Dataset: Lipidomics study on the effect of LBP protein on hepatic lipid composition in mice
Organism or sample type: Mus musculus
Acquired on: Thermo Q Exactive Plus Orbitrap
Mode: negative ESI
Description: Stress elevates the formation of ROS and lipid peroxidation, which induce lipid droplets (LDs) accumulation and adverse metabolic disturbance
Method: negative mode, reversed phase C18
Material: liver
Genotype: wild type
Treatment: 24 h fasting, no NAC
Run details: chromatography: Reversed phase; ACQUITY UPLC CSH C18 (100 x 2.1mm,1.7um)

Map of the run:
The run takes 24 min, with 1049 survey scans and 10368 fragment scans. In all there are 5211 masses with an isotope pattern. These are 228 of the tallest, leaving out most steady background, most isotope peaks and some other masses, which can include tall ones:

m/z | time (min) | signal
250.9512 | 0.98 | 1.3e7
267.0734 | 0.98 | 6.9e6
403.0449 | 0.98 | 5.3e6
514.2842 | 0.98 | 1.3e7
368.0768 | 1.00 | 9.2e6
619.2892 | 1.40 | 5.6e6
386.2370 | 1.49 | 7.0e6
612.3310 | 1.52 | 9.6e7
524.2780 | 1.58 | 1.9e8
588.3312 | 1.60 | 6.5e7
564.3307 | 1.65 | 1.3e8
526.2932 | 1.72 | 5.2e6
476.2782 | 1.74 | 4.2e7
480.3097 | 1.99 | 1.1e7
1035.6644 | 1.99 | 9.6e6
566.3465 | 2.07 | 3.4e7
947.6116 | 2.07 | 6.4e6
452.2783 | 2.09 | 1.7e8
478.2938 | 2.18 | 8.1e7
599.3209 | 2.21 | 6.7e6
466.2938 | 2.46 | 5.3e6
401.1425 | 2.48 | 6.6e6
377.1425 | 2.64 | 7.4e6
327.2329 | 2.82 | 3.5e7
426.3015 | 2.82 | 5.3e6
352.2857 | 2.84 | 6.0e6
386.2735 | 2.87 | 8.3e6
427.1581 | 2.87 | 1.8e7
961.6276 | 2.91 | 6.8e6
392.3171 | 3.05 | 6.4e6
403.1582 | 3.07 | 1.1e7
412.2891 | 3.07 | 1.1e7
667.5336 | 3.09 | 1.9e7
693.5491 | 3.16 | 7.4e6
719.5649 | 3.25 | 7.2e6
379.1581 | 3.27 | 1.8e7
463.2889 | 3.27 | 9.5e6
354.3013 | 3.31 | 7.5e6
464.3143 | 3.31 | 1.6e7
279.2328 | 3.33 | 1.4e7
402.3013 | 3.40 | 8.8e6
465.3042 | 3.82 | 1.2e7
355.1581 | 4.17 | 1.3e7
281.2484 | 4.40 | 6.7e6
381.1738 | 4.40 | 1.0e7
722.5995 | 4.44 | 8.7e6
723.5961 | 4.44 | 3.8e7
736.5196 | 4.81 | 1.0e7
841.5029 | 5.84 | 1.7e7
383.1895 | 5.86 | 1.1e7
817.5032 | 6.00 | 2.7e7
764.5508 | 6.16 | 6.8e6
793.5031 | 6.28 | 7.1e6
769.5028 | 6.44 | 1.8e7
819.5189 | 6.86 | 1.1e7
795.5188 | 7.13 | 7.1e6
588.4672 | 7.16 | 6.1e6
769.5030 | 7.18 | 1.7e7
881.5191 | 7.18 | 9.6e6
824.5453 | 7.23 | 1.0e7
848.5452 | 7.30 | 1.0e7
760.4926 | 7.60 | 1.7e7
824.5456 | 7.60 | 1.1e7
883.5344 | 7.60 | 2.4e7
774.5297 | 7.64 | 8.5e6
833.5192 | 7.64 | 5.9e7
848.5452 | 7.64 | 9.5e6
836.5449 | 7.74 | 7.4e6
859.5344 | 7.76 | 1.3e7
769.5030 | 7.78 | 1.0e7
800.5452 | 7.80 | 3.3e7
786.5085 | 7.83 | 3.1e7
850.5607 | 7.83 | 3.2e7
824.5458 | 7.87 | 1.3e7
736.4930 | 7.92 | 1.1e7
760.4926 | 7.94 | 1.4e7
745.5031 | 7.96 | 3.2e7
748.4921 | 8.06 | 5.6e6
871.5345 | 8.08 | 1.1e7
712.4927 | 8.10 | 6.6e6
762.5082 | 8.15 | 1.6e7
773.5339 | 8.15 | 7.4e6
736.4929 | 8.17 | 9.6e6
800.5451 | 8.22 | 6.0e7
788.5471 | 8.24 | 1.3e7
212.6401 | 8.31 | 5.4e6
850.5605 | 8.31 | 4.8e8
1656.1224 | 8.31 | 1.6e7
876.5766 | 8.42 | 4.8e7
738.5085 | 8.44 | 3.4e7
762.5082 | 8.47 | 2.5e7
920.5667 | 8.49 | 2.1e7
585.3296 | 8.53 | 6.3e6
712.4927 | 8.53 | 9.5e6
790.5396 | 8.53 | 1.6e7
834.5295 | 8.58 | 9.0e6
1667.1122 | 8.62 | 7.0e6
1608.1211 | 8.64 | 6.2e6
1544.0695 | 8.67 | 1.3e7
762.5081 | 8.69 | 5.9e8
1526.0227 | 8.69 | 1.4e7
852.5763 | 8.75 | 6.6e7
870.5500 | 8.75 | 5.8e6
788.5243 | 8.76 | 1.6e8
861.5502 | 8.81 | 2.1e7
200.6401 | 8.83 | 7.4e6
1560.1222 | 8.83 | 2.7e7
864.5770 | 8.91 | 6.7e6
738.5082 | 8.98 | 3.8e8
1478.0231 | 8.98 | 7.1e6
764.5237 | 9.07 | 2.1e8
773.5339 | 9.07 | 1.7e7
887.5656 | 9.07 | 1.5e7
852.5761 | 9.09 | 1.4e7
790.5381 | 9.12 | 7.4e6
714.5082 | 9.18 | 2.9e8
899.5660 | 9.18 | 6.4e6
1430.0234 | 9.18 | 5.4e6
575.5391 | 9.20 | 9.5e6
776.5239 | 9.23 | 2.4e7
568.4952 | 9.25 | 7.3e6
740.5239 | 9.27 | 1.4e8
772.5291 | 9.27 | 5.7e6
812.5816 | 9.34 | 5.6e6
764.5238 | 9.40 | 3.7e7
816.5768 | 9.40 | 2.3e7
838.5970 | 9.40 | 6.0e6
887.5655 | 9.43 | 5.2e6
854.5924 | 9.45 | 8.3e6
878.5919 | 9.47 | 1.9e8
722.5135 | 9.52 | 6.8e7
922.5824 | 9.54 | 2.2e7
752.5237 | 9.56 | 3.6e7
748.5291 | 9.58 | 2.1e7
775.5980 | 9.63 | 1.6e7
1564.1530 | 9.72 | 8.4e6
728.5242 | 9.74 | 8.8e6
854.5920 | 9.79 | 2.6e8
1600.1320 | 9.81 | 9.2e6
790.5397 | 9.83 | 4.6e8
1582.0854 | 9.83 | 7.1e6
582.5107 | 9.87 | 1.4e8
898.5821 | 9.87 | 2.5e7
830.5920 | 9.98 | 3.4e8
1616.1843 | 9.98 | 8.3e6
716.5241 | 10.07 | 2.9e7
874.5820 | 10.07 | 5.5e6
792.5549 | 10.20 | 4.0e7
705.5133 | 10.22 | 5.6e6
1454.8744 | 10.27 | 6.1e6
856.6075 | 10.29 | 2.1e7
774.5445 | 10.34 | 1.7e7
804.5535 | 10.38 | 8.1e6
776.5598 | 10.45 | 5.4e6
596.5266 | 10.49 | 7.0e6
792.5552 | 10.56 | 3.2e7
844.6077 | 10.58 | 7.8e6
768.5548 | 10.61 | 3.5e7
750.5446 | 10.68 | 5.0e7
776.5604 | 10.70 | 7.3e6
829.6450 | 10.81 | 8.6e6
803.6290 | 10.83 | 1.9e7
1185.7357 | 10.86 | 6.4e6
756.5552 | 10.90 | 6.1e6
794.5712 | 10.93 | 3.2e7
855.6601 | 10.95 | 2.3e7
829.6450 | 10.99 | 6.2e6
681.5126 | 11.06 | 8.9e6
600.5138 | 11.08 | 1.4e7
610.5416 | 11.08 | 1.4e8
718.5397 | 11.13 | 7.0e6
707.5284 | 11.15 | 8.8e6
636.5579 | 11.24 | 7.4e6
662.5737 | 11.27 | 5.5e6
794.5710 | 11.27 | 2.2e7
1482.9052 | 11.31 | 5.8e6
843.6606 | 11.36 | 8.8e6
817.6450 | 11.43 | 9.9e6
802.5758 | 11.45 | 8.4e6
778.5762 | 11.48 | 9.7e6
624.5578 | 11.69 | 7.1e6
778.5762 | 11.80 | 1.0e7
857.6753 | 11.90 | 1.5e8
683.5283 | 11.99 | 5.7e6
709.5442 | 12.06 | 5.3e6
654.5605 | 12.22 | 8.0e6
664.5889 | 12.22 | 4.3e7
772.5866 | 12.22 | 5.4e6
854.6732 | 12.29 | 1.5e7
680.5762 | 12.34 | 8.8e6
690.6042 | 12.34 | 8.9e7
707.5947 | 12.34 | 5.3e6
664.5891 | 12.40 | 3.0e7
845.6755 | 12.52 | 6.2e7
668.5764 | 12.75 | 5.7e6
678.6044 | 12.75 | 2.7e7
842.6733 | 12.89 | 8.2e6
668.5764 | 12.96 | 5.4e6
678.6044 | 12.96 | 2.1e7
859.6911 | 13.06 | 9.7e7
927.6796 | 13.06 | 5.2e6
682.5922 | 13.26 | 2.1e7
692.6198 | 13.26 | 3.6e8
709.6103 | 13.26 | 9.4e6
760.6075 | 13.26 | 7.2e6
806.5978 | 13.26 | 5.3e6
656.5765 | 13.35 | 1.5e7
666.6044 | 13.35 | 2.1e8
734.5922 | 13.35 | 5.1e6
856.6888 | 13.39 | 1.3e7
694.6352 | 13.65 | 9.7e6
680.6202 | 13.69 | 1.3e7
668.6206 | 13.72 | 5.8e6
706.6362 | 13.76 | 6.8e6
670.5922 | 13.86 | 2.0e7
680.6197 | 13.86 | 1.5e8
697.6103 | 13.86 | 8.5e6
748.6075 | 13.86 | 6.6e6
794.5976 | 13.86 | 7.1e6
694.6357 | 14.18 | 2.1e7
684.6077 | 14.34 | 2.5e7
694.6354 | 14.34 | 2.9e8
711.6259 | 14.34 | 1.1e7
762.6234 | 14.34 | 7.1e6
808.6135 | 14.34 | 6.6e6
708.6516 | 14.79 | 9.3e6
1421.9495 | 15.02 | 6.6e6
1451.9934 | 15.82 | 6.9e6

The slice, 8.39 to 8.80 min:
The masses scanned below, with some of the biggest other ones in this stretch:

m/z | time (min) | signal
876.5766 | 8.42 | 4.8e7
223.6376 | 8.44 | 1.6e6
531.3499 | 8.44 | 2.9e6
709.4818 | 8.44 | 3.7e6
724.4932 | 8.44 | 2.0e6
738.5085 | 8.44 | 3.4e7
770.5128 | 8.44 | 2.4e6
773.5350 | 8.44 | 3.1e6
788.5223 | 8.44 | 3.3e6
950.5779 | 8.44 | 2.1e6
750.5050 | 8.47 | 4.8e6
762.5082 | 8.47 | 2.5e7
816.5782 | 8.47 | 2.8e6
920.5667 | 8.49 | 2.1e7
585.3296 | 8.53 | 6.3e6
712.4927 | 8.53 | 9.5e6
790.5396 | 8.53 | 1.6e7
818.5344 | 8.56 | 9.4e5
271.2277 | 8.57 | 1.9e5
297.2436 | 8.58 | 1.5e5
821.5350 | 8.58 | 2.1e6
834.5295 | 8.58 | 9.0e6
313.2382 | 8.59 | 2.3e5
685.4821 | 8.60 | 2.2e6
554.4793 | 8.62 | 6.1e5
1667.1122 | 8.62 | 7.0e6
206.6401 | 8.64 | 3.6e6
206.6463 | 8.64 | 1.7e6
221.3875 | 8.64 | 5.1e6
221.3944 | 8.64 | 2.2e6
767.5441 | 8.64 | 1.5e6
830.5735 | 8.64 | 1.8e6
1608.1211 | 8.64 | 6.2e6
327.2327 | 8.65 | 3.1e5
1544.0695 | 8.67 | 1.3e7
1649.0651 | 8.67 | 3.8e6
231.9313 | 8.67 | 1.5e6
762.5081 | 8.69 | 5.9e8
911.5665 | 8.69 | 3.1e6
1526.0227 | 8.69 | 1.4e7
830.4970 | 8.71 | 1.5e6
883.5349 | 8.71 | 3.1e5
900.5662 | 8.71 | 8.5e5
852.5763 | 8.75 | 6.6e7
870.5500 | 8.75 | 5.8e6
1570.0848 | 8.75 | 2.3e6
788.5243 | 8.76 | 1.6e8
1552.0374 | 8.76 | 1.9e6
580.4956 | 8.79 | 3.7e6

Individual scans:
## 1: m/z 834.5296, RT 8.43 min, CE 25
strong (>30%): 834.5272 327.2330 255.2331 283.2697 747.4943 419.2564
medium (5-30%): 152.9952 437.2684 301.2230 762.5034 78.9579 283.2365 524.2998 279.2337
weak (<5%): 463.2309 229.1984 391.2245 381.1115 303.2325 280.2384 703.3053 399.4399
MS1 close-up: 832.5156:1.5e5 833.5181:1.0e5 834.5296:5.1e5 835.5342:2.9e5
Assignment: The ion is C46H77NO10P-. (p = 0.98). Class: Glycerophospholipids.
Assigned peaks: m/z 834.5272 C46H77NO10P- precursor | m/z 747.4943 C43H72O8P- loss of C3H5NO2 | m/z 437.2684 C28H37O4- | m/z 419.2564 C21H40O6P- | m/z 391.2245 C19H36O6P- | m/z 381.1115 C18H22O7P- | m/z 327.2330 C22H31O2- | m/z 303.2325 C20H31O2- | m/z 279.2337 C18H31O2- | m/z 255.2331 C16H31O2- | m/z 152.9952 C3H6O5P-

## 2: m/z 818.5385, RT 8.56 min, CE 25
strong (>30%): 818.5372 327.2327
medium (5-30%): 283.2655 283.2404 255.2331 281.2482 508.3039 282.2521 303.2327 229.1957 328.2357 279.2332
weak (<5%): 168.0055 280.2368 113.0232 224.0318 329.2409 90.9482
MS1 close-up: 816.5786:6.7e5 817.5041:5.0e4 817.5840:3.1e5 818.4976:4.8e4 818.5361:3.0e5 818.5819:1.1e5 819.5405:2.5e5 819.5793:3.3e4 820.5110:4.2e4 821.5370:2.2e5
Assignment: Probably PE O-40:8, C45H76NO7P, as [M+HCOO]-. (p = 0.70).
Assigned peaks: m/z 818.5372 C46H77NO9P- precursor | m/z 508.3039 C24H47NO8P- | m/z 327.2327 C22H31O2- | m/z 303.2327 C20H31O2- | m/z 281.2482 C18H33O2- | m/z 279.2332 C18H31O2- | m/z 255.2331 C16H31O2- | m/z 229.1957 C17H25-

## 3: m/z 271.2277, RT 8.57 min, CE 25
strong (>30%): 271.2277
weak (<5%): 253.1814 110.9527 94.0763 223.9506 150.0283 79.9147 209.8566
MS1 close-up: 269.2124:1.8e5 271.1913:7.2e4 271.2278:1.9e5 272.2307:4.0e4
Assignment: The ion is C16H31O3-. A better scan would help confirm this.

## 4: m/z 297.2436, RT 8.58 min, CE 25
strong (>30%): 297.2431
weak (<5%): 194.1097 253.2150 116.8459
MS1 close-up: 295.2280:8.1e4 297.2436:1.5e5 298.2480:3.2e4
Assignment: Tentative composition C18H33O3-.

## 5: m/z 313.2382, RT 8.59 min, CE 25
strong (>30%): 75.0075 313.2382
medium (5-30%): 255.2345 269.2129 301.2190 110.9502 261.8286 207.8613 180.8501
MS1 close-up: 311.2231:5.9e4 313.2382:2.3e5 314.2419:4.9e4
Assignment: Tentative composition C18H33O4-. A better scan would help confirm this.

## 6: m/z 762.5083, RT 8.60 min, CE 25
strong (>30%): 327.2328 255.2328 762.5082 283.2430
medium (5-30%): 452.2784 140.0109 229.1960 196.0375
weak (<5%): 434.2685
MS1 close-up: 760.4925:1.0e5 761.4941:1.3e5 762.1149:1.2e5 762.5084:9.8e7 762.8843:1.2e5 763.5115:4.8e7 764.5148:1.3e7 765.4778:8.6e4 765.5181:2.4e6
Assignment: Lipid: PE 16:0_22:6 (C43H74NO8P, [M-H]-).
Assigned peaks: m/z 762.5082 C43H73NO8P- precursor | m/z 452.2784 C21H43NO7P- | m/z 327.2328 C22H31O2- | m/z 283.2430 C21H31- | m/z 255.2328 C16H31O2- | m/z 229.1960 C17H25- | m/z 196.0375 C5H11NO5P- | m/z 140.0109 C2H7NO4P-

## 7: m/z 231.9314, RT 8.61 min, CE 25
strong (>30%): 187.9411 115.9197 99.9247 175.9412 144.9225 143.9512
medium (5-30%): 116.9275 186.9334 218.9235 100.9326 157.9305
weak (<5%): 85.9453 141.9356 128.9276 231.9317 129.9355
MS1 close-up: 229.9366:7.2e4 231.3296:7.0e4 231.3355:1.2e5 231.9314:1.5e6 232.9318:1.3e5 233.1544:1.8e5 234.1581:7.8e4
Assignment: Likely inorganic or metal-containing ion. (p = 0.80)

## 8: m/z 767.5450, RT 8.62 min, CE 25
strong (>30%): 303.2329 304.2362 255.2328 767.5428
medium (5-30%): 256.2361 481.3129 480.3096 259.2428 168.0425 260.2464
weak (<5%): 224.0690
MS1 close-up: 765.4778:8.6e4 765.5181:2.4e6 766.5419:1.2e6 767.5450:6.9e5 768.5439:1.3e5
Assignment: Tentatively CCC=CCC=CCC=CCC=CCCCCCCC(=O)OCC(COP(=O)(O)OCCN(C)C)OC(=O)CCCCCCCCCCCCCCC or a related isomer (C43H78NO8P, [M-H]-). (p = 0.52) Class: Glycerophospholipids. The selected precursor is its M+1 isotope peak.

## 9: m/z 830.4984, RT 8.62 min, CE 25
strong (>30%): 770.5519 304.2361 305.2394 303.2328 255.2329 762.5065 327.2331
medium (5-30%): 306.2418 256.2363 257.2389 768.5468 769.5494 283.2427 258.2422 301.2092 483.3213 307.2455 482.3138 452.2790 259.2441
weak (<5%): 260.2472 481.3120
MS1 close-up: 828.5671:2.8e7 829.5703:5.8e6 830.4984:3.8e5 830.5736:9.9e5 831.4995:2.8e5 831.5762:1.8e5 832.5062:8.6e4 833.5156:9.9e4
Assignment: Appears at about the same time as scan 6, and together they fit one molecule, C43H74NO8P, as [M-H]- there and [M-H+HCOONa]- here. The ion is then C44H74NNaO10P-.
Assigned peaks: m/z 483.3213 C25H49NaO5P- | m/z 327.2331 C22H31O2- | m/z 303.2328 C20H31O2- | m/z 283.2427 C21H31- | m/z 255.2329 C16H31O2-

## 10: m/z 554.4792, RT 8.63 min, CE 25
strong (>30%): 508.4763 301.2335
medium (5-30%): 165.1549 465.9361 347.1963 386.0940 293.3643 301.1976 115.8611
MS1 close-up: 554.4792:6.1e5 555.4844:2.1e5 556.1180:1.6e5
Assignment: The ion is C33H64NO5-. A better scan would help confirm this.

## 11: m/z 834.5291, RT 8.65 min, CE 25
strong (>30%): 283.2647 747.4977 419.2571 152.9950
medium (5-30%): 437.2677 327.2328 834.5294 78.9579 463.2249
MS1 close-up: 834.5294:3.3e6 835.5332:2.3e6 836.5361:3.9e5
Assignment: [M-H]- of PS 18:0_22:6, C46H78NO10P (rule-based lipid annotation).
Assigned peaks: m/z 834.5294 C46H77NO10P- precursor | m/z 747.4977 C43H72O8P- loss of C3H5NO2 | m/z 463.2249 C25H36O6P- | m/z 437.2677 C21H42O7P- | m/z 419.2571 C21H40O6P- | m/z 327.2328 C22H31O2- | m/z 283.2647 C18H35O2- | m/z 152.9950 C3H6O5P-

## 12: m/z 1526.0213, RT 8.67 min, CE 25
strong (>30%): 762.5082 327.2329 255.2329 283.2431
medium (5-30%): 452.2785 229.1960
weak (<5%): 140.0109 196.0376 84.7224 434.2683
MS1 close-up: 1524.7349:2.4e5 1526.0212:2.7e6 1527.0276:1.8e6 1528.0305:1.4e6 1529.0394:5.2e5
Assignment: Comes out with scan 6, and the two masses fit one molecule, C43H74NO8P, as [M-H]- there and [2M-H]- here. The ion is then C86H147N2O16P2-.
Assigned peaks: m/z 452.2785 C21H43NO7P- | m/z 255.2329 C16H31O2- | m/z 229.1960 C17H25- | m/z 140.0109 C2H7NO4P-

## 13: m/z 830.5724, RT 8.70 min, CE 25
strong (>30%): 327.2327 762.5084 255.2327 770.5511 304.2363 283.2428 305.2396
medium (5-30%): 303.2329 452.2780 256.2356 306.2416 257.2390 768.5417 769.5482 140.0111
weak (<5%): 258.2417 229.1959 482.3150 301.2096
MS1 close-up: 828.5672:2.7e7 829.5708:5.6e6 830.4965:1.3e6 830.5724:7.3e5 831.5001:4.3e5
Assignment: Tentative composition C48H81NO8P-. Another ion of the same compound would help confirm this. (p = 0.69) The spectrum may be mixed.
Assigned peaks: m/z 762.5084 C43H73NO8P- loss of C5H8 | m/z 452.2780 C21H43NO7P- | m/z 327.2327 C22H31O2- | m/z 303.2329 C20H31O2- | m/z 283.2428 C21H31- | m/z 255.2327 C16H31O2- | m/z 229.1959 C17H25- | m/z 140.0111 C2H7NO4P-

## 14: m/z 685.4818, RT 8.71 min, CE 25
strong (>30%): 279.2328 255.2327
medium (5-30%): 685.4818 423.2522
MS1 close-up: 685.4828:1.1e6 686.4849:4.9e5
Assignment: Likely formula C38H71O8P ([M-H]-, ion C38H70O8P-). (p = 0.99).
Assigned peaks: m/z 685.4818 C38H70O8P- precursor | m/z 423.2522 C20H40O7P- | m/z 279.2328 C18H31O2- | m/z 255.2327 C16H31O2-
Chance of each structure for C38H71O8P [M-H]-: CCCCCC=CCC=CCCCCCCCC(=O)OCC(COP(=O)(O)OC)OC(=O)CCCCCCCCCCCCCCC (in silico): 13% | CCCCCCC=CCCCCCCCC(=O)OCC(COP(=O)(O)OC)OC(=O)CCCCCCCC=CCCCCCCCC: 11% | CCCCCCCC=CCCCCCCCC(=O)OCC(COP(=O)(O)OC)OC(=O)CCCCCCCC=CCCCCCCC: 4% | not listed: 72%

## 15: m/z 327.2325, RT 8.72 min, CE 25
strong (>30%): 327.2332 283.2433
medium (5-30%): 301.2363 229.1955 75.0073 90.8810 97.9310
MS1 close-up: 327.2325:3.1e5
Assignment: The ion is C22H31O2-. May be an in-source fragment. (p = 0.99).
Assigned peaks: m/z 327.2332 C22H31O2- precursor | m/z 283.2433 C21H31- loss of CO2 | m/z 229.1955 C17H25- loss of C5H6O2

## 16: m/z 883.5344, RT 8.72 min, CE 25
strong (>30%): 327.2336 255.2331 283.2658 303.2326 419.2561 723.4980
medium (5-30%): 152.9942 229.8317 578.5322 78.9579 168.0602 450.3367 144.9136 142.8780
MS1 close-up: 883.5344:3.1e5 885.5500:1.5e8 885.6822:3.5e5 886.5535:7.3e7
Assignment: Probably PI 36:2, C45H83O13P, as [M+Na-2H]-. Another ion of the same compound would help confirm this. (p = 0.84).
Assigned peaks: m/z 723.4980 C41H72O8P- loss of C4H9NaO5 | m/z 327.2336 C22H31O2- | m/z 303.2326 C20H31O2- | m/z 255.2331 C16H31O2- | m/z 152.9942 CH7NaO5P-

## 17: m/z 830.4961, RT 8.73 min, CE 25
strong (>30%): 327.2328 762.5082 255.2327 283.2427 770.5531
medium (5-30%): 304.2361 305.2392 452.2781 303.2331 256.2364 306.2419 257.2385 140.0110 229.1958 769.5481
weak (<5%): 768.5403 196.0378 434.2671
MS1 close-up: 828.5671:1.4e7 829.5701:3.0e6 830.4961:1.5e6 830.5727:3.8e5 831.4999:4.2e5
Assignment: Comes out with scan 6, and together they fit one molecule, C43H74NO8P, as [M-H]- there and [M-H+HCOONa]- here. [M-H+HCOONa]- of PE 38:6, C43H74NO8P. Another ion of the same compound would help confirm this. (p = 0.90).
Assigned peaks: m/z 762.5082 C43H73NO8P- loss of CHNaO2 | m/z 327.2328 C22H31O2- | m/z 303.2331 C20H31O2- | m/z 283.2427 C21H31- | m/z 255.2327 C16H31O2- | m/z 229.1958 C17H25-

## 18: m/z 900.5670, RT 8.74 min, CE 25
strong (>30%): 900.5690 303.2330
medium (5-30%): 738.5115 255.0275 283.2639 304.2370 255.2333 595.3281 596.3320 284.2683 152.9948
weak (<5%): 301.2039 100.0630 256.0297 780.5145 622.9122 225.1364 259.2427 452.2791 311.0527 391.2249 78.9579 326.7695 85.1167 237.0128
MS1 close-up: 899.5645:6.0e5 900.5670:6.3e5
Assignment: Probably PI 39:4, C48H85O13P, as [M-H]-. The selected precursor is its M+1 isotope peak. (p = 0.86)

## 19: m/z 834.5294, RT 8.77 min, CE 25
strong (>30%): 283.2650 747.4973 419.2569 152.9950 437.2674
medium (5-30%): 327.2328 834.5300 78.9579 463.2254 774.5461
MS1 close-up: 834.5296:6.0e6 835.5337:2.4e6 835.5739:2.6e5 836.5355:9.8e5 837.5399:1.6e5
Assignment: Lipid: PS 18:0_22:6 (C46H78NO10P, [M-H]-).
Assigned peaks: m/z 834.5300 C46H77NO10P- precursor | m/z 747.4973 C43H72O8P- loss of C3H5NO2 | m/z 463.2254 C25H36O6P- | m/z 437.2674 C21H42O7P- | m/z 419.2569 C21H40O6P- | m/z 327.2328 C22H31O2- | m/z 283.2650 C18H35O2- | m/z 152.9950 C3H6O5P-

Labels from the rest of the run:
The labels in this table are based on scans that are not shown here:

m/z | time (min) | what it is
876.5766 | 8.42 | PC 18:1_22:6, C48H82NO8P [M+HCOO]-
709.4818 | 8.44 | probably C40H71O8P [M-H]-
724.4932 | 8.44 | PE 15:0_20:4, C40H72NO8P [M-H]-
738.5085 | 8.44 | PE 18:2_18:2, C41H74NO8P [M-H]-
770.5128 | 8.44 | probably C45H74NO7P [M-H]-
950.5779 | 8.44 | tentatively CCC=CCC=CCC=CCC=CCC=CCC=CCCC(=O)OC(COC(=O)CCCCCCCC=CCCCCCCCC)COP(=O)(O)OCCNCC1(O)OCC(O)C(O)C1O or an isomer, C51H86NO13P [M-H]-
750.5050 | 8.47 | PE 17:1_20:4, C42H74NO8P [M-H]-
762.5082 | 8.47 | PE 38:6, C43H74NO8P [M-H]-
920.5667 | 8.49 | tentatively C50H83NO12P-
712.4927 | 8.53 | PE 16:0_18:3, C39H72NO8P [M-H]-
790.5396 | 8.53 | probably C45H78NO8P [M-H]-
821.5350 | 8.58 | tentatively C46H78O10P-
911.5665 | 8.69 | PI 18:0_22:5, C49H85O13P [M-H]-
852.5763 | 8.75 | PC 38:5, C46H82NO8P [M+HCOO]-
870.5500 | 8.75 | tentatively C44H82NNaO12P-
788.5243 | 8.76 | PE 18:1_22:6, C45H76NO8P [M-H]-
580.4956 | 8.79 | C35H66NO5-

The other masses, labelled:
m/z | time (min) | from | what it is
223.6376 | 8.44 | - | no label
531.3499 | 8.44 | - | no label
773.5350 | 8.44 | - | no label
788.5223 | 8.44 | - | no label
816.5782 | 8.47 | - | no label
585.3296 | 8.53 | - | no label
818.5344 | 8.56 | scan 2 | likely PE O-40:8, C45H76NO7P [M+HCOO]-
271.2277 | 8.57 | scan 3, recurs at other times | probably C16H31O3- (perhaps background, or a peak's tail)
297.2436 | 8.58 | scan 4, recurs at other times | tentatively C18H33O3- (perhaps background, or a peak's tail)
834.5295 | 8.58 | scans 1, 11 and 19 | PS 18:0_22:6, C46H78NO10P [M-H]-
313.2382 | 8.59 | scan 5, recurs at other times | tentatively C18H33O4- (perhaps background, or a peak's tail)
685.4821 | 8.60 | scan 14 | probably C38H71O8P [M-H]-
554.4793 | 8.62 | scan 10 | probably C33H64NO5-
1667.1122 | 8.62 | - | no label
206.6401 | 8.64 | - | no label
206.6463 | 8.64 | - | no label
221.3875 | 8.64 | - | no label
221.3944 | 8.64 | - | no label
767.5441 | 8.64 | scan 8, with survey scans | probably an isotope peak of 766.5410
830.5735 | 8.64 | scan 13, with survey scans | probably an isotope peak of 826.5609, and not the ion that its scan alone suggests
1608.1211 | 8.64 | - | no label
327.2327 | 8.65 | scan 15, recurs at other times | C22H31O2- (perhaps background, or a peak's tail)
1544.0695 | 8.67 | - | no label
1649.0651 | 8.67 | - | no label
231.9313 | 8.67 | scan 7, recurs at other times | probably an inorganic or metal-containing ion (perhaps background, or a peak's tail)
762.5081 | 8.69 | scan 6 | PE 16:0_22:6, C43H74NO8P [M-H]-
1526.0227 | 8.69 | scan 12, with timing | probably [2M-H]- of the molecule that gives 762.5081 (PE 16:0_22:6)
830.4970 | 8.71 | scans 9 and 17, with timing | probably [M-H+HCOONa]- of the molecule that gives 762.5081 (PE 16:0_22:6)
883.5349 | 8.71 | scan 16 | likely PI 36:2, C45H83O13P [M+Na-2H]-
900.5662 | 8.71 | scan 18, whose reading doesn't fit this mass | no label
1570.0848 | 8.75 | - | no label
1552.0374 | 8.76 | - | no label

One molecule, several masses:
- At 8.69 min, 3 masses probably come from one molecule, PE 16:0_22:6 (C43H74NO8P): 762.5081 [M-H]-, 830.4970 [M-H+HCOONa]- and 1526.0227 [2M-H]-.